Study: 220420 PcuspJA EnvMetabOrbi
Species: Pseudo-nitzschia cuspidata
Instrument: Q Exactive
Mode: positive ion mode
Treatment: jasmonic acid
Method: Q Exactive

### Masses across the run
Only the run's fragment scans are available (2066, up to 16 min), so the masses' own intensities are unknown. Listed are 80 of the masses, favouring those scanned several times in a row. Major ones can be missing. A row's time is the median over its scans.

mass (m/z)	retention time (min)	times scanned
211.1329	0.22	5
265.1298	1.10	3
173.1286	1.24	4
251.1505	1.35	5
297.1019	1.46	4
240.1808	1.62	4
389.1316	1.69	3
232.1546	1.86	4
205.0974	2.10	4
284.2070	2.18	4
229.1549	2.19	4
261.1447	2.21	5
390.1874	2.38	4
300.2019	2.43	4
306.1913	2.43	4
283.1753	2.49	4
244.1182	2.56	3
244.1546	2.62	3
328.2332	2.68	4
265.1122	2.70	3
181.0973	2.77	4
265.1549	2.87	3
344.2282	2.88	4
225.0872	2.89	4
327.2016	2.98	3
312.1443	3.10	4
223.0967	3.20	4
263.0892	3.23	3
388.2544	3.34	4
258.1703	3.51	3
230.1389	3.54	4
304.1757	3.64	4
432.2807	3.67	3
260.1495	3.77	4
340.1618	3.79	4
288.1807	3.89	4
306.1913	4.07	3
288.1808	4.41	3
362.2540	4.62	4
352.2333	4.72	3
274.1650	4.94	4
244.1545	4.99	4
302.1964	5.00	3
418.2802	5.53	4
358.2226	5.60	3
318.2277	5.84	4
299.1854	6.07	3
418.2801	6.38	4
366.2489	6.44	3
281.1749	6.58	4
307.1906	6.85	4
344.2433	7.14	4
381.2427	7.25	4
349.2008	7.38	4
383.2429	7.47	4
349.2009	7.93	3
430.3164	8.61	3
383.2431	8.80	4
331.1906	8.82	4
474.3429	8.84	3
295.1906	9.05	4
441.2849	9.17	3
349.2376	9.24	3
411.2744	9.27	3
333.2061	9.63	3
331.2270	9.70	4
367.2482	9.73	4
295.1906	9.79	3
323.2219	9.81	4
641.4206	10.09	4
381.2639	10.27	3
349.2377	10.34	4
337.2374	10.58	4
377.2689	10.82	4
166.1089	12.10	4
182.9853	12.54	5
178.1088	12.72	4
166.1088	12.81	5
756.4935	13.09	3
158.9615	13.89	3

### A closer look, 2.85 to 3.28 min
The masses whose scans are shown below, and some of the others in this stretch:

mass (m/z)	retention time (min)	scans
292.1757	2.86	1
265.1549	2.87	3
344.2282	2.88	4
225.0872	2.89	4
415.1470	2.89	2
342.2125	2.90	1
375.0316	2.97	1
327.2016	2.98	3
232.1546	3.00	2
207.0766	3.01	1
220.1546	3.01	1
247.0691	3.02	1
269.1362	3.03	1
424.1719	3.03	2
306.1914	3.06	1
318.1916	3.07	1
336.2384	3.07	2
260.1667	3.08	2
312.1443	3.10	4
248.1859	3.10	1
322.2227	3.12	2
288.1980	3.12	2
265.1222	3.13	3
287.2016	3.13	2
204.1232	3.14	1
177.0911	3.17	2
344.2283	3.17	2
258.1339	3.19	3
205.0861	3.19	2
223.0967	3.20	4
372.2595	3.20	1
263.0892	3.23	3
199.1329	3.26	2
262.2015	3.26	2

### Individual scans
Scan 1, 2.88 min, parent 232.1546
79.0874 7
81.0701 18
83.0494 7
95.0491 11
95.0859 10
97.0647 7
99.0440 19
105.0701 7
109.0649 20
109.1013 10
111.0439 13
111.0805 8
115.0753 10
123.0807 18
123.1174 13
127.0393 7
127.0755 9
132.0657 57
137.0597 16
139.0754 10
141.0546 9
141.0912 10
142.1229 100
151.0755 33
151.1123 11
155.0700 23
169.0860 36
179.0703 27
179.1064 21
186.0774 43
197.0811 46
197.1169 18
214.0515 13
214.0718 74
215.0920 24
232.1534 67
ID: Tentative composition C11H22NO4+. Confidence 0.74.
Fragment ions: 81.0701 C6H9+ (C5H13NO4 lost) | 83.0494 C5H7O+ (C6H15NO3 lost) | 95.0491 C6H7O+ | 95.0859 C7H11+ (C4H11NO4 lost) | 97.0647 C6H9O+ (C5H13NO3 lost) | 99.0440 C5H7O2+ (C6H15NO2 lost) | 105.0701 C8H9+ | 109.0649 C7H9O+ | 109.1013 C8H13+ (C3H9NO4 lost) | 111.0439 C6H7O2+ | 111.0805 C7H11O+ (C4H11NO3 lost) | 115.0753 C6H11O2+ (C5H11NO2 lost) | 123.1174 C9H15+ (C2H7NO4 lost) | 127.0393 C6H7O3+ | 127.0755 C7H11O2+ (C4H11NO2 lost) | 132.0657 C5H10NO3+ (C6H12O lost) | 137.0597 C8H9O2+ | 139.0754 C8H11O2+ | 141.0912 C8H13O2+ (C3H9NO2 lost) | 142.1229 C8H16NO+ (C3H6O3 lost) | 151.0755 C9H11O2+ | 151.1123 C10H15O+ | 155.0700 C8H11O3+ | 169.0860 C9H13O3+ | 179.1064 C11H15O2+ (2 H2O + NH3 lost) | 197.1169 C11H17O3+ (H2O + NH3 lost) | 232.1534 precursor

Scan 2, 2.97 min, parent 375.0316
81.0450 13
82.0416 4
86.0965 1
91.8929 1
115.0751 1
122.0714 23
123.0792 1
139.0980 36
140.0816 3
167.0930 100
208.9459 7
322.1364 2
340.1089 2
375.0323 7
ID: Ranked ion formulas (unconfirmed): C9H13N4NaO9P+, score 0.63; C16H12ClN4O3S+, score 0.29. Top candidate: [M+Na]+ of C9H13N4O9P. Assuming C9H13N4NaO9P+: assigned ions: 208.9459 C2H3NaO8P+, 167.0930 C7H11N4O+, 139.0980 C6H11N4+, 122.0714 C6H8N3+, 81.0450 C4H5N2+.

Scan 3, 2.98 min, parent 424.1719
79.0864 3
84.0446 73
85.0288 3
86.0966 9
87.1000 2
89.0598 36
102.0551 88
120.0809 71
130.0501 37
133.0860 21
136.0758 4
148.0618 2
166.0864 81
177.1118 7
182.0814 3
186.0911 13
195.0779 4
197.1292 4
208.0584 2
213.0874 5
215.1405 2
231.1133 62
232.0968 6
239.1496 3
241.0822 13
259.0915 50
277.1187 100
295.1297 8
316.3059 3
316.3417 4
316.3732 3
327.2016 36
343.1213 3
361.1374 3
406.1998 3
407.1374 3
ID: Likely formula C19H25N3O8 ([M+H]+, ion C19H26N3O8+). Confidence 0.98.
Fragment ions: 84.0446 C4H6NO+ | 86.0966 C5H12N+ | 89.0598 C4H9O2+ | 102.0551 C4H8NO2+ | 120.0809 C8H10N+ | 130.0501 C5H8NO3+ | 136.0758 C8H10NO+ | 166.0864 C9H12NO2+ | 177.1118 C8H17O4+ | 186.0911 C12H12NO+ | 213.0874 C9H13N2O4+ | 231.1133 C13H15N2O2+ (C6H11NO6 lost) | 232.0968 C13H14NO3+ (C6H12N2O5 lost) | 241.0822 C10H13N2O5+ (C9H13NO3 lost) | 277.1187 C14H17N2O4+ (C5H9NO4 lost) | 295.1297 C14H19N2O5+ (C5H7NO3 lost)
Structure candidates for C19H25N3O8 [M+H]+, most likely first: Glu-Glu-Phe, NC(CCC(=O)O)C(=O)NC(CCC(=O)O)C(=O)NC(Cc1ccccc1)C(=O)O (23%) | Glu-Phe-Glu, NC(CCC(=O)O)C(=O)NC(Cc1ccccc1)C(=O)NC(CCC(=O)O)C(=O)O (6%) | other (71%)

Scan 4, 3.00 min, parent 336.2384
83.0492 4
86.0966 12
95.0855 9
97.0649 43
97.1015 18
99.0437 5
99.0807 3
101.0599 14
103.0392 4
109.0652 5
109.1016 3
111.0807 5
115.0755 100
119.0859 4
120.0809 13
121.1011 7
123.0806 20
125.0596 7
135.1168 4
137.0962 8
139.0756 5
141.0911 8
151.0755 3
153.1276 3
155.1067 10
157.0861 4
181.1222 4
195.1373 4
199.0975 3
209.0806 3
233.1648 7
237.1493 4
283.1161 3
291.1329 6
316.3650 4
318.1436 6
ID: Likely formula C16H30O6 ([M+NH4]+, ion C16H34NO6+). Confidence 0.74.
Fragment ions: 95.0855 C7H11+ | 97.0649 C6H9O+ | 97.1015 C7H13+ | 99.0437 C5H7O2+ | 101.0599 C5H9O2+ | 103.0392 C4H7O3+ | 109.0652 C7H9O+ | 111.0807 C7H11O+ | 115.0755 C6H11O2+ | 125.0596 C7H9O2+ | 135.1168 C10H15+ | 139.0756 C8H11O2+ | 141.0911 C8H13O2+ | 155.1067 C9H15O2+ | 157.0861 C8H13O3+ | 237.1493 C14H21O3+

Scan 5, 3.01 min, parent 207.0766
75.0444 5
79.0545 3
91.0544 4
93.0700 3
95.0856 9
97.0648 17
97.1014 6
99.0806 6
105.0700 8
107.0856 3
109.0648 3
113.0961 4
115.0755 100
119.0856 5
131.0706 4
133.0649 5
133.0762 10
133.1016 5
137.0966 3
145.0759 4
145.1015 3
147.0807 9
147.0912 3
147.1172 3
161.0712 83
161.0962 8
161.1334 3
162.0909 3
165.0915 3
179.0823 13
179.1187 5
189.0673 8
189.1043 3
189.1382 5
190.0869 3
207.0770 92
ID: Composition C10H11N2O3+; not identified further. Confidence 0.97.
Fragment ions: 75.0444 C3H7O2+ (C7H4N2O lost) | 91.0544 C7H7+ (C3H4N2O3 lost) | 95.0856 C7H11+ (C3N2O3 lost) | 97.0648 C6H9O+ (C4H2N2O2 lost) | 105.0700 C8H9+ (C2H2N2O3 lost) | 119.0856 C9H11+ (CN2O3 lost) | 133.0649 C9H9O+ (CH2N2O2 lost) | 133.0762 C8H9N2+ (C2H2O3 lost) | 145.0759 C9H9N2+ (CH2O3 lost) | 161.0712 C9H9N2O+ (CH2O2 lost) | 179.0823 C9H11N2O2+ (CO lost) | 207.0770 precursor

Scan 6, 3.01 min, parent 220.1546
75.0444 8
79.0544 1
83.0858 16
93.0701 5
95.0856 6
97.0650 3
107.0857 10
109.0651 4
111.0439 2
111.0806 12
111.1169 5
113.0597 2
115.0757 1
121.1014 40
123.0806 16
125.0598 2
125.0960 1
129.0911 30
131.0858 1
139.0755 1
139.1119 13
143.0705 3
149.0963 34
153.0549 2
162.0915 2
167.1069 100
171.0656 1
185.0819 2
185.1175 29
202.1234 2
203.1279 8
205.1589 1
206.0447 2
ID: Likely formula C10H18O4 ([M+NH4]+, ion C10H22NO4+). Confidence 0.96.
Fragment ions: 75.0444 C3H7O2+ (C7H15NO2 lost) | 83.0858 C6H11+ (C4H11NO4 lost) | 93.0701 C7H9+ | 95.0856 C7H11+ | 107.0857 C8H11+ | 111.0806 C7H11O+ | 111.1169 C8H15+ (C2H7NO4 lost) | 129.0911 C7H13O2+ (C3H9NO2 lost) | 139.1119 C9H15O+ | 149.0963 C10H13O+ | 167.1069 C10H15O2+ (2 H2O + NH3 lost) | 185.1175 C10H17O3+ (H2O + NH3 lost) | 203.1279 C10H19O4+ (NH3 lost)

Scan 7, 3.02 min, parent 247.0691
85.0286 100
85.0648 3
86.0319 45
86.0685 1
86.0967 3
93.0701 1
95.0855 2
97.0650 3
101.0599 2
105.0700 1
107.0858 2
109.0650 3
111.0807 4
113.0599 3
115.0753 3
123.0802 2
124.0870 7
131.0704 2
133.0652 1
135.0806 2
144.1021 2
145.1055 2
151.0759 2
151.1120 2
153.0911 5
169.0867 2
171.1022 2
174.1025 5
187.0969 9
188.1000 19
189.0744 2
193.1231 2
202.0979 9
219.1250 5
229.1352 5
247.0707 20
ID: Likely formula C10H12N2O4 ([M+Na]+, ion C10H12N2NaO4+). This ion alone may not settle the call. Confidence 0.72.
Fragment ions: 85.0286 C4H5O2+ (C6H7N2NaO2 lost) | 111.0807 C7H11O+ (C3HN2NaO3 lost) | 247.0707 precursor

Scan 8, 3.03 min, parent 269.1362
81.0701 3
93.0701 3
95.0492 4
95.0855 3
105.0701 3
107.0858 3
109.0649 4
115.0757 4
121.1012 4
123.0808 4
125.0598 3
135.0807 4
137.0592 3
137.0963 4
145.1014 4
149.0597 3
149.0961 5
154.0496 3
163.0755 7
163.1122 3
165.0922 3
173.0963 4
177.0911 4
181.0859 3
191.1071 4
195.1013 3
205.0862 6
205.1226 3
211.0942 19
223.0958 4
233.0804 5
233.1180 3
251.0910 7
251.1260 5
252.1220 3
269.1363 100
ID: Tentative composition C12H22NaO5+. This ion alone may not settle the call. Confidence 0.73.
Fragment ions: 81.0701 C6H9+ (C6H13NaO5 lost) | 93.0701 C7H9+ | 95.0492 C6H7O+ | 95.0855 C7H11+ (C5H11NaO5 lost) | 105.0701 C8H9+ | 107.0858 C8H11+ | 109.0649 C7H9O+ | 115.0757 C6H11O2+ (C6H11NaO3 lost) | 125.0598 C7H9O2+ | 135.0807 C9H11O+ | 137.0592 C8H9O2+ | 145.1014 C11H13+ | 149.0597 C9H9O2+ | 149.0961 C10H13O+ | 163.0755 C10H11O2+ | 163.1122 C11H15O+ | 173.0963 C12H13O+ | 177.0911 C11H13O2+ | 181.0859 C10H13O3+ | 191.1071 C12H15O2+ | 195.1013 C11H15O3+ | 211.0942 C9H16NaO4+ (C3H6O lost) | 251.1260 C12H20NaO4+ (H2O lost) | 269.1363 precursor

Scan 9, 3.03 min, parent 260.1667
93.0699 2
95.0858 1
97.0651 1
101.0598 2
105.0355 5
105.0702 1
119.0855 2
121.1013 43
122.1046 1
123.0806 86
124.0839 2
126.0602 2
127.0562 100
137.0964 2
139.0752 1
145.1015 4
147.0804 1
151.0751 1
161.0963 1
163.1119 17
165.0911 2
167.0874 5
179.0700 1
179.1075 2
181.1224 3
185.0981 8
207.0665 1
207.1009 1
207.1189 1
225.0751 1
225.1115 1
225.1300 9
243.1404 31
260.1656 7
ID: Tentative composition C16H22NO2+. Confidence 0.65.
Fragment ions: 145.1015 C11H13+ (C5H9NO2 lost) | 163.1119 C11H15O+ (C5H7NO lost) | 260.1656 precursor

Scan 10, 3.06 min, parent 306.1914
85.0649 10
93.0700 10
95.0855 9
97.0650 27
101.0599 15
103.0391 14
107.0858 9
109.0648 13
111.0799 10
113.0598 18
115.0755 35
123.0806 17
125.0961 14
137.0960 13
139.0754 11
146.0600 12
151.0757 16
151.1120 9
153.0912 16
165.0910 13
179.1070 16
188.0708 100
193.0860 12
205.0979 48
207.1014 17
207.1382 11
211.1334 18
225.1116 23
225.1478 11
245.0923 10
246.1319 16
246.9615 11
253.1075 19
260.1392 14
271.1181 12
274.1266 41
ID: Tentative composition C14H28NO6+. The call may need more than this one scan. Confidence 0.74.
Fragment ions: 85.0649 C5H9O+ | 93.0700 C7H9+ | 95.0855 C7H11+ | 97.0650 C6H9O+ | 101.0599 C5H9O2+ | 103.0391 C4H7O3+ | 107.0858 C8H11+ | 109.0648 C7H9O+ | 111.0799 C7H11O+ (C7H17NO5 lost) | 113.0598 C6H9O2+ (C8H19NO4 lost) | 115.0755 C6H11O2+ (C8H17NO4 lost) | 125.0961 C8H13O+ (C6H15NO5 lost) | 139.0754 C8H11O2+ | 151.0757 C9H11O2+ | 151.1120 C10H15O+ | 153.0912 C9H13O2+ | 165.0910 C10H13O2+ | 179.1070 C11H15O2+ | 193.0860 C11H13O3+ | 207.1014 C12H15O3+ | 207.1382 C13H19O2+ | 211.1334 C12H19O3+ | 225.1116 C12H17O4+ | 225.1478 C13H21O3+

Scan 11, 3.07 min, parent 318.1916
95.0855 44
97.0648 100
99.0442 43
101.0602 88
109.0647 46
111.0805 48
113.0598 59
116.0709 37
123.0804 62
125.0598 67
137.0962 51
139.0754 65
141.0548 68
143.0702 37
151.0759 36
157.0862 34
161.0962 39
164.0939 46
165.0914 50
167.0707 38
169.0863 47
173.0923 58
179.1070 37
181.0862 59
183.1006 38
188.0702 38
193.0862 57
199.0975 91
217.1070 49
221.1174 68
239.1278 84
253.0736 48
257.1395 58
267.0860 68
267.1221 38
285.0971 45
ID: Tentative composition C15H28NO6+. Confidence 0.54.
Fragment ions: 95.0855 C7H11+ | 97.0648 C6H9O+ | 99.0442 C5H7O2+ | 101.0602 C5H9O2+ | 109.0647 C7H9O+ | 111.0805 C7H11O+ | 113.0598 C6H9O2+ | 116.0709 C5H10NO2+ | 125.0598 C7H9O2+ (C8H19NO4 lost) | 139.0754 C8H11O2+ (C7H17NO4 lost) | 141.0548 C7H9O3+ (C8H19NO3 lost) | 143.0702 C7H11O3+ (C8H17NO3 lost) | 151.0759 C9H11O2+ | 157.0862 C8H13O3+ (C7H15NO3 lost) | 161.0962 C11H13O+ | 165.0914 C10H13O2+ | 167.0707 C9H11O3+ | 169.0863 C9H13O3+ (C6H15NO3 lost) | 199.0975 C10H15O4+ (C5H13NO2 lost) | 217.1070 C10H17O5+ (C5H11NO lost) | 221.1174 C13H17O3+ | 239.1278 C13H19O4+ | 257.1395 C13H21O5+ (C2H7NO lost)

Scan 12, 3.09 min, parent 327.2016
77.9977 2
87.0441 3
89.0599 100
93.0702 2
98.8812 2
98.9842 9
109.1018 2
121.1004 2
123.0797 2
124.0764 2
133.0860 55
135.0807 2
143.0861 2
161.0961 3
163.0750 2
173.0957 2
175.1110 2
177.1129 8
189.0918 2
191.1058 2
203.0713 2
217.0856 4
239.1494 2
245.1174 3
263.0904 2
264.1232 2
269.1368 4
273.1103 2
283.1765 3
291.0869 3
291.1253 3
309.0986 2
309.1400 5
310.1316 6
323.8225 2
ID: [M+H]+ of C14H30O8; a weak lead is heptaethylene glycol, OCCOCCOCCOCCOCCOCCOCCO or something close to it. Confidence 0.69.
Fragment ions: 89.0599 C4H9O2+ | 177.1129 C8H17O4+ (C6H14O4 lost)
Structure candidates for C14H30O8 [M+H]+, most likely first: heptaethylene glycol, OCCOCCOCCOCCOCCOCCOCCO (14%) | other (86%)

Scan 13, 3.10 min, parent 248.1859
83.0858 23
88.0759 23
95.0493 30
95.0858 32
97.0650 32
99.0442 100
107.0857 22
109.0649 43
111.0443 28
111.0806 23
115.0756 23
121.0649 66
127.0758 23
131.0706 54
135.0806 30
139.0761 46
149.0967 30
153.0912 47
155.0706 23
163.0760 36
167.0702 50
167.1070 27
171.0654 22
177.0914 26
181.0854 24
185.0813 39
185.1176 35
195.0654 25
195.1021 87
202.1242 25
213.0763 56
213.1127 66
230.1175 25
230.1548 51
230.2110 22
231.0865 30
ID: Composition C12H26NO4+; not identified further. Confidence 0.98.
Fragment ions: 83.0858 C6H11+ (C6H15NO4 lost) | 95.0493 C6H7O+ | 95.0858 C7H11+ | 97.0650 C6H9O+ | 99.0442 C5H7O2+ | 107.0857 C8H11+ | 109.0649 C7H9O+ | 111.0443 C6H7O2+ | 111.0806 C7H11O+ | 115.0756 C6H11O2+ (C6H15NO2 lost) | 121.0649 C8H9O+ | 127.0758 C7H11O2+ | 131.0706 C6H11O3+ (C6H15NO lost) | 135.0806 C9H11O+ | 149.0967 C10H13O+ | 153.0912 C9H13O2+ | 167.1070 C10H15O2+ | 185.1176 C10H17O3+

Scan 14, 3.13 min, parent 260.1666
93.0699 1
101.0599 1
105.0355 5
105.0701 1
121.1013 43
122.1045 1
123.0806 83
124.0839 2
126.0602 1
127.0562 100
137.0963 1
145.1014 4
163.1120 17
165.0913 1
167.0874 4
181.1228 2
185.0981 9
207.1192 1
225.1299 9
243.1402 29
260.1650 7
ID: Tentative composition C16H22NO2+. Confidence 0.65.
Fragment ions: 163.1120 C11H15O+ (C5H7NO lost) | 260.1650 precursor

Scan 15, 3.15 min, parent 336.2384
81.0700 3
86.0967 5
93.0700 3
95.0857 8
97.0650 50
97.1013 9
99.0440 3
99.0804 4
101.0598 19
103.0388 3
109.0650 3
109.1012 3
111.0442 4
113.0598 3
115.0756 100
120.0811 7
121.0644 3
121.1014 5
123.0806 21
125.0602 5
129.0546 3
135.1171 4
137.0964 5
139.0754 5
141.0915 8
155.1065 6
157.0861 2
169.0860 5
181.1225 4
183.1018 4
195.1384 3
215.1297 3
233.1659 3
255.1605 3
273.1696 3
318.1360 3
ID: Likely formula C16H30O6 ([M+NH4]+, ion C16H34NO6+). Confidence 0.76.
Fragment ions: 95.0857 C7H11+ | 97.0650 C6H9O+ | 97.1013 C7H13+ | 99.0804 C6H11O+ | 101.0598 C5H9O2+ | 111.0442 C6H7O2+ | 115.0756 C6H11O2+ | 125.0602 C7H9O2+ | 135.1171 C10H15+ | 139.0754 C8H11O2+ | 141.0915 C8H13O2+ | 155.1065 C9H15O2+ | 169.0860 C9H13O3+

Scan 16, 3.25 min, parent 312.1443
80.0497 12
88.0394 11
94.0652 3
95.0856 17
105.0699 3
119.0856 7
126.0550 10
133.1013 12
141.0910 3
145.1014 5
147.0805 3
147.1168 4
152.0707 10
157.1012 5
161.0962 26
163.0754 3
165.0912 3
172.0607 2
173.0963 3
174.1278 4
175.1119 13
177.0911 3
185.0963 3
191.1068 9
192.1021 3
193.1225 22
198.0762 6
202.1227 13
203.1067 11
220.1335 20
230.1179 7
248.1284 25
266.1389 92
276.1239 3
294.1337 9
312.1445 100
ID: Neutral formula C15H21NO6 ([M+H]+); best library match 3-Pyrrolidineacetic acid, 2-carboxy-4-[(1Z,3E,5R)-5-carboxy-1-methyl-1,3-hexadien-1-yl]-, (2S,3S,4S)-, SMILES CC(=CC=CC(C)C(=O)O)C1CNC(C(=O)O)C1CC(=O)O.
Fragment ions: 80.0497 C5H6N+ | 88.0394 C3H6NO2+ | 94.0652 C6H8N+ | 95.0856 C7H11+ | 105.0699 C8H9+ | 119.0856 C9H11+ (C6H11NO6 lost) | 126.0550 C6H8NO2+ (C9H14O4 lost) | 141.0910 C8H13O2+ (*C(C)=CC=CC(C)C(=O)O) | 145.1014 C11H13+ (C4H9NO6 lost) | 147.0805 C10H11O+ (C5H11NO5 lost) | 147.1168 C11H15+ (C4H7NO6 lost) | 152.0707 C8H10NO2+ (C7H12O4 lost) | 157.1012 C12H13+ (C3H9NO6 lost) | 161.0962 C11H13O+ (C4H9NO5 lost) | 163.0754 C10H11O2+ (C5H11NO4 lost) | 165.0912 C10H13O2+ (C5H9NO4 lost) | 172.0607 C7H10NO4+ (*C1CNC(C(=O)O)C1CC(=O)O) | 173.0963 C12H13O+ (C3H9NO5 lost) | 174.1278 C12H16N+ (C3H6O6 lost) | 175.1119 C12H15O+ (C3H7NO5 lost) | 177.0911 C11H13O2+ (C4H9NO4 lost) | 185.0963 C13H13O+ | 191.1068 C12H15O2+ (C3H7NO4 lost) | 192.1021 C11H14NO2+ (C4H8O4 lost) | 193.1225 C12H17O2+ (C3H5NO4 lost) | 198.0762 C9H12NO4+ (C6H10O2 lost) | 202.1227 C13H16NO+ (C2H6O5 lost) | 203.1067 C13H15O2+ (C2H7NO4 lost) | 220.1335 C13H18NO2+ (C2H4O4 lost) | 230.1179 C14H16NO2+ | 248.1284 C14H18NO3+ (CH2O2 + H2O lost) | 266.1389 C14H20NO4+ (CH2O2 lost) | 276.1239 C15H18NO4+ (2 H2O lost) | 294.1337 C15H20NO5+ (H2O lost) | 312.1445 precursor

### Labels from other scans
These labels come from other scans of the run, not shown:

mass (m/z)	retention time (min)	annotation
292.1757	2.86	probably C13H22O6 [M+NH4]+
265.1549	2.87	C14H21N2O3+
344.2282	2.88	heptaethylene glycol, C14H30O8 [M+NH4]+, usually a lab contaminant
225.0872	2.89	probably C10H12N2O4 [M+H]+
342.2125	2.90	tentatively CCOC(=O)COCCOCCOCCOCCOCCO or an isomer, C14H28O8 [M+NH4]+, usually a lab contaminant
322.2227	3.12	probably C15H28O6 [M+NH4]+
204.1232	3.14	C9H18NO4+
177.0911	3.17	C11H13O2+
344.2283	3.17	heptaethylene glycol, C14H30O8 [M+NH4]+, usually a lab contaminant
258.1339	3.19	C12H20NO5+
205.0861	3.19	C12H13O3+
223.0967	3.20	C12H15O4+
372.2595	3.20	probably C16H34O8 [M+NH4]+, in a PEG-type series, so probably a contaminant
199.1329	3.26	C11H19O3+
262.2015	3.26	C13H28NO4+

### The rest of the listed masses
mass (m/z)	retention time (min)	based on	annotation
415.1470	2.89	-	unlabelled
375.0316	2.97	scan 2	unlabelled
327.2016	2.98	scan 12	tentatively heptaethylene glycol or an isomer, C14H30O8 [M+H]+, usually a lab contaminant
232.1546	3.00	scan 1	tentatively C11H22NO4+
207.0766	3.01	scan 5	C10H11N2O3+
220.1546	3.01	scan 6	probably C10H18O4 [M+NH4]+
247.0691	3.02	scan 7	probably C10H12N2O4 [M+Na]+
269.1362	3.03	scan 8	tentatively C12H22NaO5+
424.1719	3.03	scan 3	probably C19H25N3O8 [M+H]+
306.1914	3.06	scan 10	tentatively C14H28NO6+
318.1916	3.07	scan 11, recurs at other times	tentatively C15H28NO6+ (perhaps background, or a peak's tail)
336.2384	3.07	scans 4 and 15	probably C16H30O6 [M+NH4]+
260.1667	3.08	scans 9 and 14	tentatively C16H22NO2+
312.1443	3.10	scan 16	putatively 3-Pyrrolidineacetic acid, 2-carboxy-4-[(1Z,3E,5R)-5-carboxy-1-methyl-1,3-hexadien-1-yl]-, (2S,3S,4S)-, C15H21NO6 [M+H]+
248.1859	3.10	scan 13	C12H26NO4+
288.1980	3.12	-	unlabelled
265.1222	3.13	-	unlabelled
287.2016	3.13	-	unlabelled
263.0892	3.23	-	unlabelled